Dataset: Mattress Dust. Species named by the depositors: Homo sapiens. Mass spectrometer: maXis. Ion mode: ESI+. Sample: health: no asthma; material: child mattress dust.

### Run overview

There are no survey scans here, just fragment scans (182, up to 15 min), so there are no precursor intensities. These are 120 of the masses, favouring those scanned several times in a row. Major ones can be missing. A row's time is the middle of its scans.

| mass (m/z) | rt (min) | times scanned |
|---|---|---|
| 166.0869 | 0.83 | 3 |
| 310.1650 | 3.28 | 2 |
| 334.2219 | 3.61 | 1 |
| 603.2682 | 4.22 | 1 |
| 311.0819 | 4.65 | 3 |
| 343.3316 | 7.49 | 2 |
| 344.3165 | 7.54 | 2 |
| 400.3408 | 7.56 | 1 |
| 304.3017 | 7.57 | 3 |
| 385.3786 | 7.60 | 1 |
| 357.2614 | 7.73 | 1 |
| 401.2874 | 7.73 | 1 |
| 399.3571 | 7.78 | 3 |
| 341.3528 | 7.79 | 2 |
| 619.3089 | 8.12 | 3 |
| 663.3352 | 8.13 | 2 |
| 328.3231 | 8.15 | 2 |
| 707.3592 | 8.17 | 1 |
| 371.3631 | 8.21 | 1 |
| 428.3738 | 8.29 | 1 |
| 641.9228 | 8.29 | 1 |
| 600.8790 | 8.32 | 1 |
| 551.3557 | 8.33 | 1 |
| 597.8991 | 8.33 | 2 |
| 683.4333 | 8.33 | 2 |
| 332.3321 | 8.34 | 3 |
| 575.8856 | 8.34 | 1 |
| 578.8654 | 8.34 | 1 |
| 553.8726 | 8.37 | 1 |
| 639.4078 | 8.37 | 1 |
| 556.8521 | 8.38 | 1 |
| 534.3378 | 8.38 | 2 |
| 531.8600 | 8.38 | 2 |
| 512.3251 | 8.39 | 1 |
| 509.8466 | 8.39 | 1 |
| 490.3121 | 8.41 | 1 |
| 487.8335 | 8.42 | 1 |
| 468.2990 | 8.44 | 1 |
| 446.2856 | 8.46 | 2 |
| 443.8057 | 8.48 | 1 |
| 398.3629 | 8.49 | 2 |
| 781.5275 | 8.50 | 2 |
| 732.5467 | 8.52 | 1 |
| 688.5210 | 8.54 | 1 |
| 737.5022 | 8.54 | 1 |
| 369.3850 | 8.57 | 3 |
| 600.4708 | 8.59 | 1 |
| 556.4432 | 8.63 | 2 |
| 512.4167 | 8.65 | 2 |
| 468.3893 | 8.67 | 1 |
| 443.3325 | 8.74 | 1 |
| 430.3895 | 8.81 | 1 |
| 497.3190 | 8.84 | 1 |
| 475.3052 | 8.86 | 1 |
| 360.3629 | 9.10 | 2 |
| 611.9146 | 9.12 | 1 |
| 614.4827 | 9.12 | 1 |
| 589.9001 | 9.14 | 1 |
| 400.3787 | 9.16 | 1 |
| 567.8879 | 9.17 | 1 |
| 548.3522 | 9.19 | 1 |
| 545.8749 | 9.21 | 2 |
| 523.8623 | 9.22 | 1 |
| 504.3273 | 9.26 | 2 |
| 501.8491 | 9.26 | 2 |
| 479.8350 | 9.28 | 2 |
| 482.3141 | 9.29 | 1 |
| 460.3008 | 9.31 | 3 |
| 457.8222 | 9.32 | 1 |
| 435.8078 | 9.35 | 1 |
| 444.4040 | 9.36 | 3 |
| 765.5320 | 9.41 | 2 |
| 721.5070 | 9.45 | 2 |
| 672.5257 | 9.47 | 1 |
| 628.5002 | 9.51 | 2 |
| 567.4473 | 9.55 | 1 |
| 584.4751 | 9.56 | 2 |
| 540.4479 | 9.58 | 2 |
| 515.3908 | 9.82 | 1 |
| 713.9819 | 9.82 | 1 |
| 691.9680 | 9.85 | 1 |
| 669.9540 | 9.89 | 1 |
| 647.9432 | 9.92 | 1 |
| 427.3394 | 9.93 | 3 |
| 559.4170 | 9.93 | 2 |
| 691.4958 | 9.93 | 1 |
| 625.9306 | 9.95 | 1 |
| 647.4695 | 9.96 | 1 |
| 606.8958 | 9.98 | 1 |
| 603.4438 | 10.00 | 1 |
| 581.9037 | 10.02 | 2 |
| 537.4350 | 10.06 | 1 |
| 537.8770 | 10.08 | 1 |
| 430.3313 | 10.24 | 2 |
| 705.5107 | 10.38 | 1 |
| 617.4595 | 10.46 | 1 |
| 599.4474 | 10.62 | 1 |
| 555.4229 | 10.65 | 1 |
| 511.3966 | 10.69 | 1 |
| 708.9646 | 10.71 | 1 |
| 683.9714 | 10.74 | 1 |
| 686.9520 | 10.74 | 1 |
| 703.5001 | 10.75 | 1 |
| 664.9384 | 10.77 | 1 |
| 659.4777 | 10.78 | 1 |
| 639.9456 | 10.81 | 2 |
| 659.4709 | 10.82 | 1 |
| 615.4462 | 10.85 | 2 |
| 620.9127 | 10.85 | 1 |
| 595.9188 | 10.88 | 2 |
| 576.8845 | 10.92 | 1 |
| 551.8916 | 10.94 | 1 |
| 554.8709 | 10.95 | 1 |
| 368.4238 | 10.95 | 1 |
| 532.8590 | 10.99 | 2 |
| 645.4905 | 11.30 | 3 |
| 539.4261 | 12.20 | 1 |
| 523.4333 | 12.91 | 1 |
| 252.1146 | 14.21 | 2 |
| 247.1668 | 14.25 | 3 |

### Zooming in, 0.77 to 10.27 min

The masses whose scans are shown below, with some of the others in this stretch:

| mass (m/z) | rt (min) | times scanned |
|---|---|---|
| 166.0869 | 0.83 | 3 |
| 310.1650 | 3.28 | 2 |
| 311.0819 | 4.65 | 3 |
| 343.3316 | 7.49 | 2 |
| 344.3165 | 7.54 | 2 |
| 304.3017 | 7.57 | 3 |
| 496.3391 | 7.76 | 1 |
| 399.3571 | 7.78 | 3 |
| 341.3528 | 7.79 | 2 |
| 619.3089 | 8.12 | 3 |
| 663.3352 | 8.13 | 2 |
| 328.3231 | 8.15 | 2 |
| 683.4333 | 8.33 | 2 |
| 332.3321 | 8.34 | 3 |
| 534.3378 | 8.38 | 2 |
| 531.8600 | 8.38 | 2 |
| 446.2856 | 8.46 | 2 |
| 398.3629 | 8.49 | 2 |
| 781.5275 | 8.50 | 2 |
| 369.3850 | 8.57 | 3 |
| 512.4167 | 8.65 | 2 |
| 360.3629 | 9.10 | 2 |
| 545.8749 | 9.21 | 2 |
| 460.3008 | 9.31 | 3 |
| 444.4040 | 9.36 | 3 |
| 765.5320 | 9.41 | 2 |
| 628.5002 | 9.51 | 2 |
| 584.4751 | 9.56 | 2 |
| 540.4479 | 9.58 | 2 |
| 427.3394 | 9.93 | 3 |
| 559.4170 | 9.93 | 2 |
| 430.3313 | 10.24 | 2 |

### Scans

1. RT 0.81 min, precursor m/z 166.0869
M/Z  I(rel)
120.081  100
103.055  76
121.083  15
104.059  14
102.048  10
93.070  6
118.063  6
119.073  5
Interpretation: Phenylalanine, NC(Cc1ccccc1)C(=O)O; C9H11NO2, [M+H]+. No standard was run. Likely class: Carboxylic acids and derivatives.
Peak assignments: 120.081: C8H10N+ phenylalanine immonium; 103.055: C8H7+ loss of CH5NO2; 93.070: C7H9+ (*Cc1ccccc1)
Chance of each structure for C9H11NO2 [M+H]+: 0.91 Phenylalanine, NC(Cc1ccccc1)C(=O)O; 0.09 something else

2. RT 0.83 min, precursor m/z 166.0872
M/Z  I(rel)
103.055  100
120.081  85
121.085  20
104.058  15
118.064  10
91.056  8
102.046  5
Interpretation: Tentatively Phenylalanine, NC(Cc1ccccc1)C(=O)O or a related isomer (C9H11NO2, [M+H]+).
Peak assignments: 120.081: C8H10N+ loss of CH2O2; 118.064: C8H8N+ loss of CH4O2; 103.055: C8H7+ loss of CH5NO2; 91.056: C7H7+ loss of C2H5NO2
Chance of each structure for C9H11NO2 [M+H]+: 0.36 Phenylalanine, NC(Cc1ccccc1)C(=O)O; 0.64 something else

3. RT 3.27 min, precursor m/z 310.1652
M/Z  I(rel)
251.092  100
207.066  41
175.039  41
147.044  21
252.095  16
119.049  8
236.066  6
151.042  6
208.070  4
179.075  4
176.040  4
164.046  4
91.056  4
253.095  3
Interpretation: Sinapine, C16H24NO5, [M]+, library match (level 2). SMILES COc1cc(C=CC(=O)OCC[N+](C)(C)C)cc(OC)c1O. Belongs to Cinnamic acids and derivatives.
Peak assignments: 251.092: C13H15O5+ (*CCOC(=O)C=Cc1cc(OC)c(O)c(OC)c1); 207.066: C11H11O4+ (*C(=O)C=Cc1cc(OC)c(O)c(OC)c1); 147.044: C9H7O2+ coumaroyl acylium; 119.049: C8H7O+ loss of C8H17NO4

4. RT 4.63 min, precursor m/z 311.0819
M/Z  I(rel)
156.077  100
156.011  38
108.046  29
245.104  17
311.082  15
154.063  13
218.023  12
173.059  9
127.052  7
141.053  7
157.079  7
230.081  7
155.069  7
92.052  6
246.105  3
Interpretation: [M+H]+ of C12H14N4O4S, probably Sulfadimethoxine, COc1cc(NS(=O)(=O)c2ccc(N)cc2)nc(OC)n1. Likely class: Benzene and substituted derivatives.
Peak assignments: 311.082: precursor; 245.104: C12H13N4O2+ loss of H2O2S; 218.023: C6H8N3O4S+ (*S(=O)(=O)Nc1cc(OC)nc(OC)n1); 156.077: C6H10N3O2+ (*Nc1cc(OC)nc(OC)n1); 156.011: C6H6NO2S+ (*S(=O)(=O)c1ccc(N)cc1); 155.069: C8H11O3+ loss of C4H4N4OS; 127.052: C10H7+ loss of C2H8N4O4S; 108.046: C6H6NO+; 92.052: C3H10NS+
Chance of each structure for C12H14N4O4S [M+H]+: 0.79 Sulfadimethoxine, COc1cc(NS(=O)(=O)c2ccc(N)cc2)nc(OC)n1; 0.09 sulphamoprine, COc1cc(OC)nc(NS(=O)(=O)c2ccc(N)cc2)n1; 0.05 Sulfadoxine, COc1ncnc(NS(=O)(=O)c2ccc(N)cc2)c1OC; 0.07 something else

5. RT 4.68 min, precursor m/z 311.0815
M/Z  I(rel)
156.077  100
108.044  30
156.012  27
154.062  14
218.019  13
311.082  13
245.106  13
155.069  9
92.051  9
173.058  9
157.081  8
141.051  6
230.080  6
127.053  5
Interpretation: [M+H]+ of C12H14N4O4S, probably Sulfadimethoxine, COc1cc(NS(=O)(=O)c2ccc(N)cc2)nc(OC)n1. Likely class: Benzene and substituted derivatives.
Peak assignments: 311.082: precursor; 156.077: C6H10N3O2+ (*Nc1cc(OC)nc(OC)n1); 156.012: C6H6NO2S+ (*S(=O)(=O)c1ccc(N)cc1); 155.069: C8H11O3+ loss of C4H4N4OS; 154.062: C6H8N3O2+ (*Nc1cc(OC)nc(OC)n1); 127.053: C10H7+ loss of C2H8N4O4S; 108.044: C6H6NO+
Chance of each structure for C12H14N4O4S [M+H]+: 0.78 Sulfadimethoxine, COc1cc(NS(=O)(=O)c2ccc(N)cc2)nc(OC)n1; 0.09 sulphamoprine, COc1cc(OC)nc(NS(=O)(=O)c2ccc(N)cc2)n1; 0.05 Sulfadoxine, COc1ncnc(NS(=O)(=O)c2ccc(N)cc2)c1OC; 0.08 something else

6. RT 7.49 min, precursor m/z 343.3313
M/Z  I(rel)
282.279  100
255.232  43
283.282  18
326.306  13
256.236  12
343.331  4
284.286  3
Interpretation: Likely formula C20H42N2O2 ([M+H]+, ion C20H43N2O2+).
Peak assignments: 343.331: precursor; 326.306: C20H40NO2+ loss of NH3; 282.279: C18H36NO+ loss of C2H7NO; 255.232: C16H31O2+ loss of C4H12N2

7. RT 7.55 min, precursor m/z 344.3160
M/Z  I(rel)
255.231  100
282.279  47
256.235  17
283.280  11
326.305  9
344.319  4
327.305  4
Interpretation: Tentative composition C20H42NO3+.
Peak assignments: 344.319: precursor; 326.305: C20H40NO2+ loss of H2O; 282.279: C18H36NO+ loss of C2H6O2; 255.231: C16H31O2+ loss of C4H11NO

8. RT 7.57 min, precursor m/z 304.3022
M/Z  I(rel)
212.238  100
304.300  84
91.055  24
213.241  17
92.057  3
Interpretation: Benzododecinium, CCCCCCCCCCCC[N+](C)(C)Cc1ccccc1 or a close isomer (C21H38N, [M]+). Likely class: Benzene and substituted derivatives.
Peak assignments: 304.300: precursor; 212.238: C14H30N+ loss of C7H8; 91.055: C7H7+

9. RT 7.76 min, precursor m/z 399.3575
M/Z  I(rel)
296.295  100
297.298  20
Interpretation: Likely pendecamaine, CCCCCCCCCCCCCCCC(=O)NCCC[N+](C)(C)CC(=O)[O-] or a close isomer (C23H46N2O3, [M+H]+). Likely class: Carboxylic acids and derivatives.
Peak assignments: 296.295: C19H38NO+ loss of C4H9NO2

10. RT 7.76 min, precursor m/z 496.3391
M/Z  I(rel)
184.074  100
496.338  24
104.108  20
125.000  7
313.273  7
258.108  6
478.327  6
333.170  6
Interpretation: Level 3: LPC 16:0 | C24H50NO7P | [M+H]+. Branching and the place of the chain on the backbone are not determined.
Peak assignments: 496.338: precursor; 478.327: C24H49NO6P+ loss of H2O; 313.273: C19H37O3+ loss of C5H14NO4P; 258.108: C8H21NO6P+; 125.000: C2H6O4P+; 104.108: C5H14NO+

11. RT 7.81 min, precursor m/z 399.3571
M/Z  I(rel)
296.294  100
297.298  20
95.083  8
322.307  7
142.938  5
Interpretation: Likely formula C23H46N2O3 ([M+H]+, ion C23H47N2O3+). Likely class: Carboxylic acids and derivatives.
Peak assignments: 322.307: C21H40NO+ loss of C2H7NO2; 296.294: C19H38NO+ loss of C4H9NO2
Chance of each structure for C23H46N2O3 [M+H]+: 0.30 pendecamaine, CCCCCCCCCCCCCCCC(=O)NCCC[N+](C)(C)CC(=O)[O-]; 0.70 something else

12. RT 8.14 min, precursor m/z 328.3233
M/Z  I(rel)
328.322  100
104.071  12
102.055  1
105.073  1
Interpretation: Tentative composition C20H42NO2+.
Peak assignments: 328.322: precursor; 104.071: C4H10NO2+; 102.055: C4H8NO2+

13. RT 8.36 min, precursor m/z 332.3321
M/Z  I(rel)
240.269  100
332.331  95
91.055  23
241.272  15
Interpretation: Benzyl-dimethyl-tetradecylammonium, CCCCCCCCCCCCCC[N+](C)(C)Cc1ccccc1 or a close isomer (C23H42N, [M]+). Likely class: Benzene and substituted derivatives.
Peak assignments: 332.331: precursor; 240.269: C16H34N+ loss of C7H8; 91.055: C7H7+

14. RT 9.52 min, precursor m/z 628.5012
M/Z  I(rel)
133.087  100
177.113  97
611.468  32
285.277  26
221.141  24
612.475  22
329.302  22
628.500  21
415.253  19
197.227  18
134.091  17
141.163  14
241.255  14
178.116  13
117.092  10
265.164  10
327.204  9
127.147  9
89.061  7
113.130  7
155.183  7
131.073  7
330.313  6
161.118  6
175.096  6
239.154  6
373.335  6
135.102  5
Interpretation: Composition C32H70NO10+; not identified further. Likely class: Organooxygen compounds.
Peak assignments: 628.500: precursor; 612.475: C31H66NO10+ loss of CH4; 611.468: C32H67O10+ loss of NH3; 415.253: C18H39O10+; 330.313: C23H40N+; 329.302: C20H41O3+; 285.277: C18H37O2+; 265.164: C12H25O6+; 241.255: C16H33O+; 197.227: C14H29+; 175.096: C8H15O4+; 161.118: C8H17O3+; 141.163: C10H21+; 135.102: C6H15O3+; 127.147: C9H19+; 117.092: C6H13O2+; 89.061: C4H9O2+

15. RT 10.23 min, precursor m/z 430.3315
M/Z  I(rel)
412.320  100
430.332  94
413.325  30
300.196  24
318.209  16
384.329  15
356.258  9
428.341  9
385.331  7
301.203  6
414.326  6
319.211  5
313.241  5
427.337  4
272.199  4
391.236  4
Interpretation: Composition C27H44NO3+; not identified further.
Peak assignments: 430.332: precursor; 412.320: C27H42NO2+ loss of H2O; 384.329: C26H42NO+ loss of CH2O2; 356.258: C23H34NO2+ loss of C4H10O; 318.209: C19H28NO3+ loss of C8H16; 300.196: C19H26NO2+ loss of C8H18O

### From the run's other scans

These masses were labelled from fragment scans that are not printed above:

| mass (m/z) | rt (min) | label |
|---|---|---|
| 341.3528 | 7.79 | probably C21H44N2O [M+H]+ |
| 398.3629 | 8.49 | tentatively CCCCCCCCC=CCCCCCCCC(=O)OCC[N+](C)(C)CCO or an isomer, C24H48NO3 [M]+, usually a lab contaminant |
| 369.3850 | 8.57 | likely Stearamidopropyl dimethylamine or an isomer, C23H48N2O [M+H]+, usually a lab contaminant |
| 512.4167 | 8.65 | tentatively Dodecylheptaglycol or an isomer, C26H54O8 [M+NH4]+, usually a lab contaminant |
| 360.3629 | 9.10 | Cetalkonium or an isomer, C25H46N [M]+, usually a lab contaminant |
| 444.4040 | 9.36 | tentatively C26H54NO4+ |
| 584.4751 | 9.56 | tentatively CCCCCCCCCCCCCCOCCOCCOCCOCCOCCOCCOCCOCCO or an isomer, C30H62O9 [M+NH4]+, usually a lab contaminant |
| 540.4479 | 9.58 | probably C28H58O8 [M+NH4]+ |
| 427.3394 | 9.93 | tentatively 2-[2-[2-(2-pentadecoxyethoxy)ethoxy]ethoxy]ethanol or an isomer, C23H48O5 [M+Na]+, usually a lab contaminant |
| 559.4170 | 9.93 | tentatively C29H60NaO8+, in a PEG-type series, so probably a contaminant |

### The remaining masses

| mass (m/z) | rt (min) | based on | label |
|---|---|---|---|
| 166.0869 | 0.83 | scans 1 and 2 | Phenylalanine, C9H11NO2 [M+H]+ |
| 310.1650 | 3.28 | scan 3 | putatively Sinapine, C16H24NO5 [M]+ |
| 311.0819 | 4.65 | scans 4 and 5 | likely Sulfadimethoxine, C12H14N4O4S [M+H]+, often an added standard |
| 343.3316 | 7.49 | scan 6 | probably C20H42N2O2 [M+H]+ |
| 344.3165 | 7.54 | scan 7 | tentatively C20H42NO3+ |
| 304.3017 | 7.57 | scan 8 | Benzododecinium or an isomer, C21H38N [M]+, usually a lab contaminant |
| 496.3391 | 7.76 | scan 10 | LPC 16:0, C24H50NO7P [M+H]+ |
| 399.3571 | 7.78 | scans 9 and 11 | likely pendecamaine or an isomer, C23H46N2O3 [M+H]+, usually a lab contaminant |
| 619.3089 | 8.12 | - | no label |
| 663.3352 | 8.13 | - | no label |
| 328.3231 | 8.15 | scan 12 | tentatively C20H42NO2+ |
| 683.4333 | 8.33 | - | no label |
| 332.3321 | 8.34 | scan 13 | Benzyl-dimethyl-tetradecylammonium or an isomer, C23H42N [M]+, usually a lab contaminant |
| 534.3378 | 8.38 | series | likely a PEG-type polymer or detergent, in a series with steps of C2H4O |
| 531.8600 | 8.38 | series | likely a PEG-type polymer or detergent, in a series with steps of C2H4O |
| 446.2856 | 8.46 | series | likely a PEG-type polymer or detergent, in a series with steps of C2H4O |
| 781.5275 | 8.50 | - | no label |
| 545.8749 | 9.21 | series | likely a PEG-type polymer or detergent, in a series with steps of C2H4O |
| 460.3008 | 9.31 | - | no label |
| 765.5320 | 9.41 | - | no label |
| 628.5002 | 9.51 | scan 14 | C32H70NO10+ |
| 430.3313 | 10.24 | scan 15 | C27H44NO3+ |